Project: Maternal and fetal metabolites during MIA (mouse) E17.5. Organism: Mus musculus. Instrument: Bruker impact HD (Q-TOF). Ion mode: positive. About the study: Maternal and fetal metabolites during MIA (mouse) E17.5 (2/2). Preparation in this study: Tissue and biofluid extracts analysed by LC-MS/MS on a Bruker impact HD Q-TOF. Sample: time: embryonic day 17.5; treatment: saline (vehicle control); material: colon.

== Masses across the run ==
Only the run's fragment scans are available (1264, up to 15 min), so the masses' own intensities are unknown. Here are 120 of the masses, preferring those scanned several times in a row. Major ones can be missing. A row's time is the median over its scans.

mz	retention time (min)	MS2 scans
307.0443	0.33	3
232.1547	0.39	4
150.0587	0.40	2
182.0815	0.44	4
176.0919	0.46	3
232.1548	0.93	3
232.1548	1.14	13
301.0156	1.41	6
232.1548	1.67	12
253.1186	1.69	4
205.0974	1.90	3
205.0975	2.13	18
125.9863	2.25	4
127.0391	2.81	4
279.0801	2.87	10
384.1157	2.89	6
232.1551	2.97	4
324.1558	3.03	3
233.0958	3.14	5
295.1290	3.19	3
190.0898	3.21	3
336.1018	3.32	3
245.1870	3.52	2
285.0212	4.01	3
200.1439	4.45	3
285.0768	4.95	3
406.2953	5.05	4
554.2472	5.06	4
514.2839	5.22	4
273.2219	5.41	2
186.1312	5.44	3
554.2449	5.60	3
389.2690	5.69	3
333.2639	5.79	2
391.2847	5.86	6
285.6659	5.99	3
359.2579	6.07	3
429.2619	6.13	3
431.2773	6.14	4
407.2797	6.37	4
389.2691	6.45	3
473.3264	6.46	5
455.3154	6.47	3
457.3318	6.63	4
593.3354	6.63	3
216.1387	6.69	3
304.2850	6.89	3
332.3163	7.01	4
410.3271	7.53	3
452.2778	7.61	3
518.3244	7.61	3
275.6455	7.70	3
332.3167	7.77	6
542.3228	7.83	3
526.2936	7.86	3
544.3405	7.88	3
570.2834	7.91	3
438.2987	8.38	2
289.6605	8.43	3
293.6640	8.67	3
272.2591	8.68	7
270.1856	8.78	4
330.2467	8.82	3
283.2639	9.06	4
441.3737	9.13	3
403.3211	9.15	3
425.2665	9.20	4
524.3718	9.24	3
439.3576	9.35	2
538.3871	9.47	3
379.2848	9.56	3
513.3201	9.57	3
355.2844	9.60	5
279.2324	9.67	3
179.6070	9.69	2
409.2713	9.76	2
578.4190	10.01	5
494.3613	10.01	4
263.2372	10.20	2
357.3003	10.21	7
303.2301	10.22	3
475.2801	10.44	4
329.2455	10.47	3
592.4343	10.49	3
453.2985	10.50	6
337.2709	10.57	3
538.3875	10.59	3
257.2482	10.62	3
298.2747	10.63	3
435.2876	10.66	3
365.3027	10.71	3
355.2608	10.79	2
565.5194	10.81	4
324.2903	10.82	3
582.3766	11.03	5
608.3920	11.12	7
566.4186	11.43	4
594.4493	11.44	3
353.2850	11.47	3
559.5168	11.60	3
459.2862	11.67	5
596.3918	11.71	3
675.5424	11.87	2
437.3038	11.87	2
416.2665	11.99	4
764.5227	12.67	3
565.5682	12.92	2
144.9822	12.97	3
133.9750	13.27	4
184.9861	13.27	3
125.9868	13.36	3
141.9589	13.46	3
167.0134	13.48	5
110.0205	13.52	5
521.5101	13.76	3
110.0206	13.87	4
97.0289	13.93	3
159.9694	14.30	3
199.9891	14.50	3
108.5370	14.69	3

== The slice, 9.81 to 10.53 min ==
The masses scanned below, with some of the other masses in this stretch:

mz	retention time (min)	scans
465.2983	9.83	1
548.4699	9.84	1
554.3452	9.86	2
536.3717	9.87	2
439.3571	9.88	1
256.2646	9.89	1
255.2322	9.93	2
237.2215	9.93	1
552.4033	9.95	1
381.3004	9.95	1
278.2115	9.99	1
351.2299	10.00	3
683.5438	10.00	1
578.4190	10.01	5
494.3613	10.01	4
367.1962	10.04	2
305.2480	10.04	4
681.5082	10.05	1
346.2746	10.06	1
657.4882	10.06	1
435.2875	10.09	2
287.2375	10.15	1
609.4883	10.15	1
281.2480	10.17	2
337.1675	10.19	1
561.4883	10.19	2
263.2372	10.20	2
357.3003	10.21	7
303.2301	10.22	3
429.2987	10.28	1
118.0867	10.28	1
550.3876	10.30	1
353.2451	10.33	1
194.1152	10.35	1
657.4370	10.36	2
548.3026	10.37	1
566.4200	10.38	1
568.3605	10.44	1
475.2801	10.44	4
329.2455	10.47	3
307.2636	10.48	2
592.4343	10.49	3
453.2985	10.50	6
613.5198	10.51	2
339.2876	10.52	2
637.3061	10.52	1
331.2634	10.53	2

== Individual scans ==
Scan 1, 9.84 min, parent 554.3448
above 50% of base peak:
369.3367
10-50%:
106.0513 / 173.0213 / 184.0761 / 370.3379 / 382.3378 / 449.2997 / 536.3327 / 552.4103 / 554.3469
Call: Lipid LPS 20:0 (C26H52NO9P, [M+H]+); chains and positions are not fixed.
Annotated peaks: 554.3469 = C26H53NO9P+ (precursor) | 369.3367 = C23H45O3+ | 184.0761 = C12H10NO+ | 173.0213 = C3H10O6P+

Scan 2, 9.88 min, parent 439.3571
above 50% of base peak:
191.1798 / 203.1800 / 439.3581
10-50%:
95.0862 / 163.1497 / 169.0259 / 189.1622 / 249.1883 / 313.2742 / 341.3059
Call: The ion is C30H47O2+.

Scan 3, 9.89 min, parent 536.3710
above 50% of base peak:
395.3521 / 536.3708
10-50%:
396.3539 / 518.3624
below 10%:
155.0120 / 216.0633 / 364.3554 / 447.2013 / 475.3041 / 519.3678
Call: [M+H]+ of LPE 22:1, C27H54NO7P (rule-based lipid annotation).
Annotated peaks: 536.3708 = C27H55NO7P+ (precursor) | 518.3624 = C27H53NO6P+ (loss of H2O) | 395.3521 = C25H47O3+ | 216.0633 = C5H15NO6P+

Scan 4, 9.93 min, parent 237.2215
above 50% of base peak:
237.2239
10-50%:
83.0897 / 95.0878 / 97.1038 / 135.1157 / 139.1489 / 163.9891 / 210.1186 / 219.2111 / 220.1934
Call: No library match. No confident formula. Neutral losses: H2O to 219.2111. Low-mass fragments fit 139.1489 C10H19+.

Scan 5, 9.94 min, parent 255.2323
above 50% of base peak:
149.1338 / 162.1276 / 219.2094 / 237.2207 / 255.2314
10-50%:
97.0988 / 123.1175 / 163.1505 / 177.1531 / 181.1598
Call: The ion is C16H31O2+. This scan alone may not settle the call.

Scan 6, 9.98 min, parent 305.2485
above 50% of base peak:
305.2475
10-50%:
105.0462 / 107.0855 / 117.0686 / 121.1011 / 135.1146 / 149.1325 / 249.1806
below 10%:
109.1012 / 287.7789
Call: The ion is C20H33O2+.

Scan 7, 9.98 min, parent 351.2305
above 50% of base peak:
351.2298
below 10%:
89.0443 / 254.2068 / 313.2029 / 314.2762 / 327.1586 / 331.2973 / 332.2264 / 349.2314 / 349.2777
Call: Ion formula probably C22H32NaO2+. This ion alone may not settle the call.

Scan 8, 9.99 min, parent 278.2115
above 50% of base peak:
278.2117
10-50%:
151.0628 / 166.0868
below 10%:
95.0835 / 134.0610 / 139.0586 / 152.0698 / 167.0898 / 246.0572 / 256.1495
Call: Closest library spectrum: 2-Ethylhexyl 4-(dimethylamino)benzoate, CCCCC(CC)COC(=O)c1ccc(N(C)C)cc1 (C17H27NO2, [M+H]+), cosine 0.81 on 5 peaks; too weak to name it. Tentative formulas, best first: C17H28NO2+ 0.62. If right, neutral C17H27NO2, [M+H]+. Under C17H28NO2+: assigned ions: 166.0868 C9H12NO2+, 134.0610 C8H8NO+.

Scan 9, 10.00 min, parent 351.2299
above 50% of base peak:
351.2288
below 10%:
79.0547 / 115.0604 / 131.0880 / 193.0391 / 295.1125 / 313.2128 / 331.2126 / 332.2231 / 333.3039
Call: The ion is C22H32NaO2+. This ion alone may not settle the call.

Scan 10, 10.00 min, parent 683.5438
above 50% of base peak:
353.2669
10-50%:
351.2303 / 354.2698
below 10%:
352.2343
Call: The ion is C38H76NaO8+.
Annotated peaks: 353.2669 = C19H38NaO4+

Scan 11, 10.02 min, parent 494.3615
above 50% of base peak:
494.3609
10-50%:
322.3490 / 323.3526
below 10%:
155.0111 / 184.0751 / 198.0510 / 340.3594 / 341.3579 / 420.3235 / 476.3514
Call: The ion is C25H53NO6P+.

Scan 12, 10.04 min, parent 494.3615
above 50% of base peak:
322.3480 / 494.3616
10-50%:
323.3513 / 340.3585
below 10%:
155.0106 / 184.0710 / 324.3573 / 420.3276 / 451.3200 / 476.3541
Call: C25H53NO6P+; most likely C25H52NO6P as [M+H]+. No structure assigned. Likely class: Glycerophospholipids. This scan alone may not settle the call.
Annotated peaks: 494.3616 = C25H53NO6P+ (precursor) | 451.3200 = C23H48O6P+ (loss of C2H5N) | 340.3585 = C22H46NO+ | 322.3480 = C22H44N+ | 155.0106 = C3H8O5P+

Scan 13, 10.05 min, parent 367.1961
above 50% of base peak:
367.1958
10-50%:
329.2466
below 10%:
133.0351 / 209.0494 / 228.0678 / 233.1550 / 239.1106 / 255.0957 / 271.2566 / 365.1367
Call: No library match. No confident formula.

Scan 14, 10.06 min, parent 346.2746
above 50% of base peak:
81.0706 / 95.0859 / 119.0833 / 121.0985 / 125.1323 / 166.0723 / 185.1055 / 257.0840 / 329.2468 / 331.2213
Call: Ion formula probably C22H36NO2+. Some main peaks are unassigned, so the spectrum may be mixed.

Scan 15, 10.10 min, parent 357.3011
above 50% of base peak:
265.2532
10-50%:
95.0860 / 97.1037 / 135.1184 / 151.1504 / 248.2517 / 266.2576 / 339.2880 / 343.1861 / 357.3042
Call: The ion is C21H41O4+. This scan alone may not settle the call.

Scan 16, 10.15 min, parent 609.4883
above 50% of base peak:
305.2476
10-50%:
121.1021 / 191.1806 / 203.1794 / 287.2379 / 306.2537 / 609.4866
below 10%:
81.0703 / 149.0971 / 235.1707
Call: The ion is C40H65O4+.
Annotated peaks: 609.4866 = C40H65O4+ (precursor) | 305.2476 = C20H33O2+ | 287.2379 = C20H31O+ | 235.1707 = C15H23O2+ | 203.1794 = C15H23+ | 191.1806 = C14H23+ | 149.0971 = C10H13O+ | 121.1021 = C9H13+ | 81.0703 = C6H9+

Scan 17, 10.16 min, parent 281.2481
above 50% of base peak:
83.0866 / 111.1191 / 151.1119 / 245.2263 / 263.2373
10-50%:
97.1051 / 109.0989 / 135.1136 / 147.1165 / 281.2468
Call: The ion is C18H33O2+. This scan alone may not settle the call.

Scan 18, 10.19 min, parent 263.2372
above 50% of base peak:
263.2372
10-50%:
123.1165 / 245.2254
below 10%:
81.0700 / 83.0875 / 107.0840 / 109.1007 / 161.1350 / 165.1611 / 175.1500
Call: The ion is C18H31O+. May be an in-source fragment.

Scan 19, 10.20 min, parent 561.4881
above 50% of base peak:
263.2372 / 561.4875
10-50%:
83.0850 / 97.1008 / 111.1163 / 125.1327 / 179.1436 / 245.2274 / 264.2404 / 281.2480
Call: The ion is C36H65O4+. Likely class: Fatty Acyls.
Annotated peaks: 561.4875 = C36H65O4+ (precursor) | 281.2480 = C18H33O2+ | 263.2372 = C18H31O+ | 245.2274 = C18H29+ | 179.1436 = C12H19O+ | 125.1327 = C9H17+ | 111.1163 = C8H15+ | 97.1008 = C7H13+ | 83.0850 = C6H11+

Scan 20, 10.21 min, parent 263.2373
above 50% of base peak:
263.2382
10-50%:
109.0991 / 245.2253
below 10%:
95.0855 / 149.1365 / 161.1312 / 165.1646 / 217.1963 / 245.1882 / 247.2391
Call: The ion is C18H31O+. May be an in-source fragment.

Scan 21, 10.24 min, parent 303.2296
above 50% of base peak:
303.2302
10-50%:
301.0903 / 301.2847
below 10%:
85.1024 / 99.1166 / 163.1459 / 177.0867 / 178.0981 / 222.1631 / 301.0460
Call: Ion formula probably C18H32NaO2+. This scan alone may not settle the call.

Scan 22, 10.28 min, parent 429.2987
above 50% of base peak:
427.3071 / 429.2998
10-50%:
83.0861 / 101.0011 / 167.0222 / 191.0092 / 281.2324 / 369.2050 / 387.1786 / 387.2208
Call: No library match. No confident formula. Low-mass fragments fit 83.0861 C6H11+.

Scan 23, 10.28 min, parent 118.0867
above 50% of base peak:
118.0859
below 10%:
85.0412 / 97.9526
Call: Ion formula probably C5H12NO2+. This scan alone may not settle the call.

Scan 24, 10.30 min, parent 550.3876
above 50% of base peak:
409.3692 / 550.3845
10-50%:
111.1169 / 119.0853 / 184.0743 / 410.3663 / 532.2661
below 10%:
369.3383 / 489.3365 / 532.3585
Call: The ion is best explained as C28H57NO7P+.
Annotated peaks: 550.3845 = C28H57NO7P+ (precursor) | 489.3365 = C26H50O6P+ (loss of C2H7NO) | 409.3692 = C26H49O3+ | 369.3383 = C23H45O3+ | 184.0743 = C5H15NO4P+ | 119.0853 = C9H11+ | 111.1169 = C8H15+

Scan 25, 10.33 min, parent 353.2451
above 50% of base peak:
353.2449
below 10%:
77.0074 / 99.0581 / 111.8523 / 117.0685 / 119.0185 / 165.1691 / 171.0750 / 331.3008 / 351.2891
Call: Ion formula probably C22H34NaO2+. This ion alone may not settle the call.

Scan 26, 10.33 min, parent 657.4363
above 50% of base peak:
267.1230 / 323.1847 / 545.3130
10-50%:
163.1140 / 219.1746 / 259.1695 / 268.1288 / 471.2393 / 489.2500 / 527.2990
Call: The ion is C39H61O8+. Likely class: Benzene and substituted derivatives.
Annotated peaks: 545.3130 = C31H45O8+ | 489.2500 = C27H37O8+ | 471.2393 = C27H35O7+ | 267.1230 = C14H19O5+ | 259.1695 = C17H23O2+ | 219.1746 = C15H23O+

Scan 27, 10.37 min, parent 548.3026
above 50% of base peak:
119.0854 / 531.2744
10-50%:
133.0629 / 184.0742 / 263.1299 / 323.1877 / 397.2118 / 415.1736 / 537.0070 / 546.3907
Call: Ion formula probably C34H38N5O2+.

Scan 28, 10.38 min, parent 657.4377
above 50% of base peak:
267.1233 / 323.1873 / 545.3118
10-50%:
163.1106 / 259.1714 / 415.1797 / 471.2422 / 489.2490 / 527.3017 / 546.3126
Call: C39H61O8+; most likely C39H60O8 as [M+H]+. No structure assigned. This ion alone may not settle the call.
Annotated peaks: 545.3118 = C31H45O8+ | 527.3017 = C31H43O7+ | 489.2490 = C27H37O8+ | 323.1873 = C18H27O5+ | 267.1233 = C14H19O5+

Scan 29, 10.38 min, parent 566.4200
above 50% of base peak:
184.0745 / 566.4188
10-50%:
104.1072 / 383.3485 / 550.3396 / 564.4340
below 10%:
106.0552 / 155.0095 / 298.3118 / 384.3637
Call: Fragments are those of a lysophosphatidylcholine. Mass fits LPC 21:0, C29H60NO7P, as [M+H]+.
Annotated peaks: 566.4188 = C29H61NO7P+ (precursor) | 384.3637 = C27H46N+ | 298.3118 = C19H40NO+ | 184.0745 = C5H15NO4P+ | 104.1072 = C5H14NO+

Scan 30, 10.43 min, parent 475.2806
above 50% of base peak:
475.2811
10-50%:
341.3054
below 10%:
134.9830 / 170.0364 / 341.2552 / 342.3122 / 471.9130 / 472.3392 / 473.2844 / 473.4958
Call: The ion is C22H45NaO7P+. This scan alone may not settle the call.

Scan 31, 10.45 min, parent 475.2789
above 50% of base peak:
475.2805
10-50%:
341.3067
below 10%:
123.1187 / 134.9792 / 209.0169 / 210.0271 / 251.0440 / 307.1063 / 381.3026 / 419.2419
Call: The ion is C22H45NaO7P+. This scan alone may not settle the call.

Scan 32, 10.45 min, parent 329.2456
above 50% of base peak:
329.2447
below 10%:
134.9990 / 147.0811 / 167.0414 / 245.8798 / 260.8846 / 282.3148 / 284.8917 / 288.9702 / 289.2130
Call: Ion formula probably C20H34NaO2+. This scan alone may not settle the call.

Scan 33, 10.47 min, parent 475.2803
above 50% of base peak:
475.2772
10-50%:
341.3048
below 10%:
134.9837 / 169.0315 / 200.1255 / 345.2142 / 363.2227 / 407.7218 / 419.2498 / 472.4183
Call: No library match. No confident formula.

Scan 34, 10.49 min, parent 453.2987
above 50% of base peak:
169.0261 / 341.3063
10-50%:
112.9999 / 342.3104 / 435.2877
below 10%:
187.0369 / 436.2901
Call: Tentatively CCCCCCCCCCCCCCCCCC(=O)OCC(O)COP(=O)(O)OC or a related isomer (C22H45O7P, [M+H]+). Likely class: Glycerophospholipids.
Candidates for C22H45O7P [M+H]+, with the chance of each: CCCCCCCCCCCCCCCCCC(=O)OCC(O)COP(=O)(O)OC: 0.38 | CCCCCCCCCCCCCCCCCC(=O)OC(CO)COP(=O)(O)OC (in silico): 0.03 | not listed: 0.59
Annotated peaks: 435.2877 = C22H44O6P+ (loss of H2O) | 341.3063 = C21H41O3+ | 187.0369 = C4H12O6P+ | 169.0261 = C4H10O5P+ | 112.9999 = CH6O4P+

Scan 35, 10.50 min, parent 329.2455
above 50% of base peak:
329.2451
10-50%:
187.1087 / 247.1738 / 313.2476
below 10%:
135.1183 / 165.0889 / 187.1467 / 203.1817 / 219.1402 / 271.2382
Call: Ion formula probably C20H34NaO2+. This scan alone may not settle the call.

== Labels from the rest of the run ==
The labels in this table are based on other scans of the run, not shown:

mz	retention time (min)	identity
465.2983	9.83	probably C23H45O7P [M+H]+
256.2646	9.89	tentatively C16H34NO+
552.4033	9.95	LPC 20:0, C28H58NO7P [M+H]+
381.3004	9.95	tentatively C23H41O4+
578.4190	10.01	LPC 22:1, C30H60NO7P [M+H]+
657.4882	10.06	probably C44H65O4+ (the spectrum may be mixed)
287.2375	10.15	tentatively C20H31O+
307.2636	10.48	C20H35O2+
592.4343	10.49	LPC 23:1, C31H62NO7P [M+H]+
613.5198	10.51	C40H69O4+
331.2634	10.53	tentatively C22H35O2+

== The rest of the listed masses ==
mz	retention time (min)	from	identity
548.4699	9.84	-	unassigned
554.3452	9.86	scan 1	LPS 20:0, C26H52NO9P [M+H]+
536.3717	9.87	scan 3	LPE 22:1, C27H54NO7P [M+H]+
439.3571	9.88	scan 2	probably C30H47O2+
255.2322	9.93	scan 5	probably C16H31O2+
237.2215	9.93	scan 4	unassigned
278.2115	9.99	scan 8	unassigned
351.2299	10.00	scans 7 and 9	tentatively C22H32NaO2+
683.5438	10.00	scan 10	C38H76NaO8+
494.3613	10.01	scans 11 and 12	probably C25H52NO6P [M+H]+
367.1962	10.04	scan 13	unassigned
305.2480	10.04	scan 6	probably C20H33O2+
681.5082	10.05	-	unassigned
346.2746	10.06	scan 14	tentatively C22H36NO2+ (the spectrum may be mixed)
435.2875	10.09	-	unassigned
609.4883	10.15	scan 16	C40H65O4+
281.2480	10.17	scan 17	probably C18H33O2+
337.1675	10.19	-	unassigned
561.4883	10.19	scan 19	C36H65O4+
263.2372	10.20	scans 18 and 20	probably C18H31O+
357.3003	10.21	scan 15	probably C21H41O4+
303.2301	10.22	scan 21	tentatively C18H32NaO2+
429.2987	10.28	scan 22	unassigned
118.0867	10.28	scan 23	tentatively C5H12NO2+
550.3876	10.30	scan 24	C28H57NO7P+
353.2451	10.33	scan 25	tentatively C22H34NaO2+
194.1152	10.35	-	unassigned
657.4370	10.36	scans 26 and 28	probably C39H60O8 [M+H]+
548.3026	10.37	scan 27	tentatively C34H38N5O2+
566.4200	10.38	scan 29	LPC 21:0, C29H60NO7P [M+H]+
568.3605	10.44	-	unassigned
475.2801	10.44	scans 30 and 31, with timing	probably [M+Na]+ of the molecule that gives 453.2985 (tentatively CCCCCCCCCCCCCCCCCC(=O)OCC(O)COP(=O)(O)OC or an isomer)
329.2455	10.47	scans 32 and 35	tentatively C20H34NaO2+
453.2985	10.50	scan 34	tentatively CCCCCCCCCCCCCCCCCC(=O)OCC(O)COP(=O)(O)OC or an isomer, C22H45O7P [M+H]+
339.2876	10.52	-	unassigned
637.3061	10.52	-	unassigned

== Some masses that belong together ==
- At 10.50 min, 2 masses probably come from one molecule, tentatively CCCCCCCCCCCCCCCCCC(=O)OCC(O)COP(=O)(O)OC or an isomer (C22H45O7P): 453.2985 [M+H]+ and 475.2801 [M+Na]+.